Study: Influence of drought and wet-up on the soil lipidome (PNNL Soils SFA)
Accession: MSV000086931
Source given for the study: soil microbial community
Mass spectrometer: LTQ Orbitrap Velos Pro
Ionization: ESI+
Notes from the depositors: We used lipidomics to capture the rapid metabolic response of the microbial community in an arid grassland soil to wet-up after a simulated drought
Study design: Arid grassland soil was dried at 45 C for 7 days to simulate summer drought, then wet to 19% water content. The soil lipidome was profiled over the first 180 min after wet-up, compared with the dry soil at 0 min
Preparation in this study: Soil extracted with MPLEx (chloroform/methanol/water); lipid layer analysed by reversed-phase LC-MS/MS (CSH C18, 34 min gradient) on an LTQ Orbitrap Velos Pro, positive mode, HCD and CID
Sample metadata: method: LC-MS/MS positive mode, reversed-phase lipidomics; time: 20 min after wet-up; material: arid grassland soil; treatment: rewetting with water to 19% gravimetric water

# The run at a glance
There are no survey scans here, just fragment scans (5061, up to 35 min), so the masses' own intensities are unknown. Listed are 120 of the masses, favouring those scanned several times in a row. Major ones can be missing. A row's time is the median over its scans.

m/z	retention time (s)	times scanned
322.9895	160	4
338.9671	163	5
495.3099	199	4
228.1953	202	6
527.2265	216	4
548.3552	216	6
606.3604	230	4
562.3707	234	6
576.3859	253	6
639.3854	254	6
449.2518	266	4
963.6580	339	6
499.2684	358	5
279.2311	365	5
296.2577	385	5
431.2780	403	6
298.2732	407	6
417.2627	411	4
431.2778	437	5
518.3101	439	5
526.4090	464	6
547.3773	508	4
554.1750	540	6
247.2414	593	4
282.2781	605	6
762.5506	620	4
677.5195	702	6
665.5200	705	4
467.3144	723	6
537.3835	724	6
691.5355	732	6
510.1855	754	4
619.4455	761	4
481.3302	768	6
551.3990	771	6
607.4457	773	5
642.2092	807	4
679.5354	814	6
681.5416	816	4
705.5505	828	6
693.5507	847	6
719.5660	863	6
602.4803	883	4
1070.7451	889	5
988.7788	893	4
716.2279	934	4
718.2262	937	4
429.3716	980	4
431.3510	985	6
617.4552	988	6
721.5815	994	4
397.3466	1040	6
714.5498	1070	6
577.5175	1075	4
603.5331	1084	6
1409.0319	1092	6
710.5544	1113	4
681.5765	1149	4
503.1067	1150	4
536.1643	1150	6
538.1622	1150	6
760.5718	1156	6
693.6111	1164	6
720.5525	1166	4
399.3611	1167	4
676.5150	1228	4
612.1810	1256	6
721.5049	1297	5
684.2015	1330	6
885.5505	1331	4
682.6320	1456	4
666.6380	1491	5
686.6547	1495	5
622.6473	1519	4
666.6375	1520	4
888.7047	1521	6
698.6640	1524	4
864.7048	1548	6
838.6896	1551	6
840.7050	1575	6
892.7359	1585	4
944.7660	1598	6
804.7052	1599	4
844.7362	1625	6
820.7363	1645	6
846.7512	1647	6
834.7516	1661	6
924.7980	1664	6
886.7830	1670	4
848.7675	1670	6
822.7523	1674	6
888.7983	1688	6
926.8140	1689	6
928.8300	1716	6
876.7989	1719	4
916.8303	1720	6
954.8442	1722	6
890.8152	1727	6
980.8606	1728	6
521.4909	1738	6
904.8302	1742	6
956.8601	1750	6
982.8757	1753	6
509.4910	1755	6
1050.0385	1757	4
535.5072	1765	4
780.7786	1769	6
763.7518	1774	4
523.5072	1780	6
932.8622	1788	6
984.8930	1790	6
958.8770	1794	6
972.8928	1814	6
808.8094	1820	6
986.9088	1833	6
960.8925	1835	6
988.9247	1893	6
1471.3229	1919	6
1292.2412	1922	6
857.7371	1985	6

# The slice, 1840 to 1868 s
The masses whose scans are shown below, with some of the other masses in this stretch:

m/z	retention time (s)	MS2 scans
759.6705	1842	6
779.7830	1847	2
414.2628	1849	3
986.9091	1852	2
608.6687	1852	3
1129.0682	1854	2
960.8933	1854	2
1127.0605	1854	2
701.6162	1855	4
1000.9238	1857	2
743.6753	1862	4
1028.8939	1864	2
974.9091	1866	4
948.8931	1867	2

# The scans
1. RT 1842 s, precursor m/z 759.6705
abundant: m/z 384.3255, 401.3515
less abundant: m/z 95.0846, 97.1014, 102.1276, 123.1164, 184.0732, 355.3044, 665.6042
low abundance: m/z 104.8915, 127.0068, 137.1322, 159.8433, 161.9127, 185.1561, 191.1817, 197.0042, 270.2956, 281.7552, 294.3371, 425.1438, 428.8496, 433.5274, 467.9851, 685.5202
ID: Small ions: 123.1164 C9H15+, 102.1276 C6H16N+, 97.1014 C7H13+, 95.0846 C7H11+. No formula scored well. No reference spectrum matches.

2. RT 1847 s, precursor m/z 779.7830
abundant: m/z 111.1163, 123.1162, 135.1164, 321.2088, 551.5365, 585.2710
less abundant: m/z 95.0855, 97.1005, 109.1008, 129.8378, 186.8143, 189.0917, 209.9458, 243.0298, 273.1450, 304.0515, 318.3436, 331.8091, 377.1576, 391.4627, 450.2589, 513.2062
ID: Tentative composition C51H103O4+. A better scan would help confirm this.

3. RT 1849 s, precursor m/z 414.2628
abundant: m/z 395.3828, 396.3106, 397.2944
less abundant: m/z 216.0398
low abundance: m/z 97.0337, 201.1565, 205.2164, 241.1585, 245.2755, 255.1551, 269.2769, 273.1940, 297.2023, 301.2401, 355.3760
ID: The ion is C25H36NO4+. A better scan would help confirm this. Much of the strong signal is not assigned to this ion.

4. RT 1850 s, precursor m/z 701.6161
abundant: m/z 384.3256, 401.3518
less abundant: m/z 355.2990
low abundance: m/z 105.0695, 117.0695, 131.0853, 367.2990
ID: [M+H]+ of C44H80N2O4; a weak lead is CCCCCCC(O)CCCCCCCCCCC(=O)NCc1cccc(CNC(=O)CCCCCCCCCCC(O)CCCCCC)c1 or something close to it.
Peaks:
- m/z 355.2990 C25H39O+
- m/z 367.2990 C26H39O+
- m/z 384.3256 C26H42NO+
- m/z 401.3518 C26H45N2O+

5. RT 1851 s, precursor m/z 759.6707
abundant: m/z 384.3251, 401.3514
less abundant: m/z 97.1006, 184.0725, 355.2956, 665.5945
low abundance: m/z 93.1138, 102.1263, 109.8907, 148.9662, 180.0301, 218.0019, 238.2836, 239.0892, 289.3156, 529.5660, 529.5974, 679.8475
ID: Small ions: 97.1006 C7H13+. Candidate ion formulas, none certain: C44H92N2O5P+, score 0.13. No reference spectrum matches.

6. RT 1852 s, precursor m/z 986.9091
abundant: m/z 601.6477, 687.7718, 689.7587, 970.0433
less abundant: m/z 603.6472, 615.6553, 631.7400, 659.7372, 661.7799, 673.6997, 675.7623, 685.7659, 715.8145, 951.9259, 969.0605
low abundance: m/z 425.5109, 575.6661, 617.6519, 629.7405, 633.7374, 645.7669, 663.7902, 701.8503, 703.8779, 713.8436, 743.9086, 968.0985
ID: Tentative composition C63H120NO6+.

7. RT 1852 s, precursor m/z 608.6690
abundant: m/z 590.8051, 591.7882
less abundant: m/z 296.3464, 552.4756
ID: Likely inorganic or metal-containing ion. A better scan would help confirm this.

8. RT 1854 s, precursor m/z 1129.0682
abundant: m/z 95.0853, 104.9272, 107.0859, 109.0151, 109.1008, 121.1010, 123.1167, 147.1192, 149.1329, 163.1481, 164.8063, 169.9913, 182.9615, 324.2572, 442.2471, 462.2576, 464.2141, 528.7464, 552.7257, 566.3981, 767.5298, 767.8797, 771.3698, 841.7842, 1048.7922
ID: Tentative composition C73H140NO6+. What was isolated is the M+2 isotope of that ion.

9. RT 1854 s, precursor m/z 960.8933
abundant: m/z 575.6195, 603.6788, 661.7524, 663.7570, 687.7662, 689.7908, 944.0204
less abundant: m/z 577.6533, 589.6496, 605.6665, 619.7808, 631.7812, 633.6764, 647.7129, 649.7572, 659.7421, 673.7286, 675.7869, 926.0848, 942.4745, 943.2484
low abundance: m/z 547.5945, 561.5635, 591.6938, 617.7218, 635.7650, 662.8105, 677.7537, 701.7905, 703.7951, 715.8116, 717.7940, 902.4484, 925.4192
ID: Tentative composition C61H118NO6+.

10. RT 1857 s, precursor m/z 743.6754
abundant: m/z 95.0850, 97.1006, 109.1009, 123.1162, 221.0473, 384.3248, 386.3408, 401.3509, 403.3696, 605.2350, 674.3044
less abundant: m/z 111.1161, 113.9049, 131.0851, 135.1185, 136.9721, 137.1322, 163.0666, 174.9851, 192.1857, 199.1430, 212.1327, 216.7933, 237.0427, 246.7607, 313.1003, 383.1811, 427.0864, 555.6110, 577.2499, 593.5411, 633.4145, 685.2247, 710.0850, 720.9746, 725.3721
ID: Tentative composition C49H88N2NaO+. A better scan would help confirm this.
Peaks:
- m/z 95.0850 C7H11+
- m/z 97.1006 C7H13+
- m/z 109.1009 C8H13+
- m/z 111.1161 C8H15+
- m/z 123.1162 C9H15+
- m/z 131.0851 C10H11+
- m/z 137.1322 C10H17+
- m/z 384.3248 C26H42NO+
- m/z 386.3408 C26H44NO+
- m/z 593.5411 C40H69N2O+

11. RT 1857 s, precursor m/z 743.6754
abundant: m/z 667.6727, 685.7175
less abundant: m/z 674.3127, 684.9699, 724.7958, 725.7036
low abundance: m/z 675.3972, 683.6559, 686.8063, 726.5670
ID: Tentative composition C49H88N2NaO+. A better scan would help confirm this.

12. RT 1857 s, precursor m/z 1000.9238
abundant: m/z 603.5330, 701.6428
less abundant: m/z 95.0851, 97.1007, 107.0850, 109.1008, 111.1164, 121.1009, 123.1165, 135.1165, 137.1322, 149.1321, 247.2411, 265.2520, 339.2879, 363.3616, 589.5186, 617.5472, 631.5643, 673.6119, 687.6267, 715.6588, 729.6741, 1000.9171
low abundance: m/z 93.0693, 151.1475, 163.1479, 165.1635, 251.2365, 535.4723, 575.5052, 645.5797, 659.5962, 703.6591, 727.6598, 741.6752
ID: Level 3: TG 61:3 | C64H118O6 | [M+NH4]+. Sum composition; the individual chains are not resolved.
Peaks:
- m/z 95.0851 C7H11+
- m/z 97.1007 C7H13+
- m/z 107.0850 C8H11+
- m/z 109.1008 C8H13+
- m/z 111.1164 C8H15+
- m/z 121.1009 C9H13+
- m/z 123.1165 C9H15+
- m/z 135.1165 C10H15+
- m/z 137.1322 C10H17+
- m/z 149.1321 C11H17+
- m/z 151.1475 C11H19+
- m/z 247.2411 C18H31+
- m/z 265.2520 C18H33O+
- m/z 339.2879 C21H39O3+
- m/z 363.3616 C25H47O+
- m/z 589.5186 C38H69O4+
- m/z 603.5330 C39H71O4+
- m/z 617.5472 C40H73O4+
- m/z 631.5643 C41H75O4+
- m/z 659.5962 C43H79O4+
- m/z 673.6119 C44H81O4+
- m/z 687.6267 C45H83O4+
- m/z 701.6428 C46H85O4+
- m/z 703.6591 C46H87O4+
- m/z 715.6588 C47H87O4+
- m/z 729.6741 C48H89O4+
- m/z 1000.9171 C64H122NO6+ (precursor)

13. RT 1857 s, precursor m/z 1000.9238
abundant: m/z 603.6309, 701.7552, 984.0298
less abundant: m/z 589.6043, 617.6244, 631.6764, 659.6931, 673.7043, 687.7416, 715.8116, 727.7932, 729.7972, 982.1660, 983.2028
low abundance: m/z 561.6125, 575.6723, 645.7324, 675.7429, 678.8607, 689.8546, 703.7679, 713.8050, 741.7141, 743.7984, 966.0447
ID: Tentative composition C64H122NO6+.

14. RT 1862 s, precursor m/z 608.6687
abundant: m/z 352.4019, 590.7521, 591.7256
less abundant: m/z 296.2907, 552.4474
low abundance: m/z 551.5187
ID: Likely inorganic or metal-containing ion. A better scan would help confirm this.

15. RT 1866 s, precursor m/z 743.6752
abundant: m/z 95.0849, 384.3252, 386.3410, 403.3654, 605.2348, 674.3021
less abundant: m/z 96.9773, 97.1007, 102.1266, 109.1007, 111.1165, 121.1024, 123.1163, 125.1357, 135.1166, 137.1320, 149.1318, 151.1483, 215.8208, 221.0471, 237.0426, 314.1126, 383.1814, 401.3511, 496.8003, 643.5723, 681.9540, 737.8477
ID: Tentative composition C49H88N2NaO+. A better scan would help confirm this.
Peaks:
- m/z 95.0849 C7H11+
- m/z 97.1007 C7H13+
- m/z 102.1266 C6H16N+
- m/z 109.1007 C8H13+
- m/z 111.1165 C8H15+
- m/z 123.1163 C9H15+
- m/z 135.1166 C10H15+
- m/z 137.1320 C10H17+
- m/z 149.1318 C11H17+
- m/z 151.1483 C11H19+
- m/z 384.3252 C26H42NO+
- m/z 386.3410 C26H44NO+
- m/z 401.3511 C26H45N2O+
- m/z 403.3654 C24H48N2NaO+

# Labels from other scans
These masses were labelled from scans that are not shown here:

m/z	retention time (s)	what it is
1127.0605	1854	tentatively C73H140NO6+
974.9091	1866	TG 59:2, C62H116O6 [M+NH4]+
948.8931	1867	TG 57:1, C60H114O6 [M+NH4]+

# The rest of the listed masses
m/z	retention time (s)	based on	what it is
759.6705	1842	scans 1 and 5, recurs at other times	unassigned (perhaps background, or a peak's tail)
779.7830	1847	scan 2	tentatively C51H103O4+
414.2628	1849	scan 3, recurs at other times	probably C25H36NO4+ (the spectrum may be mixed) (perhaps background, or a peak's tail)
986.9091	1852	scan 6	tentatively C63H120NO6+
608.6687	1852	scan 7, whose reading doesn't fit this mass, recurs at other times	unassigned (perhaps background, or a peak's tail)
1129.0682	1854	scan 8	perhaps an isotope peak of C73H140NO6+
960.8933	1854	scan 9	tentatively C61H118NO6+
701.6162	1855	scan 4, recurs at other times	tentatively CCCCCCC(O)CCCCCCCCCCC(=O)NCc1cccc(CNC(=O)CCCCCCCCCCC(O)CCCCCC)c1 or an isomer, C44H80N2O4 [M+H]+, usually a lab contaminant (perhaps background, or a peak's tail)
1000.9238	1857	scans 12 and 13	TG 61:3, C64H118O6 [M+NH4]+
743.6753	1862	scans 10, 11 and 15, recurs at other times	tentatively C49H88N2NaO+ (perhaps background, or a peak's tail)
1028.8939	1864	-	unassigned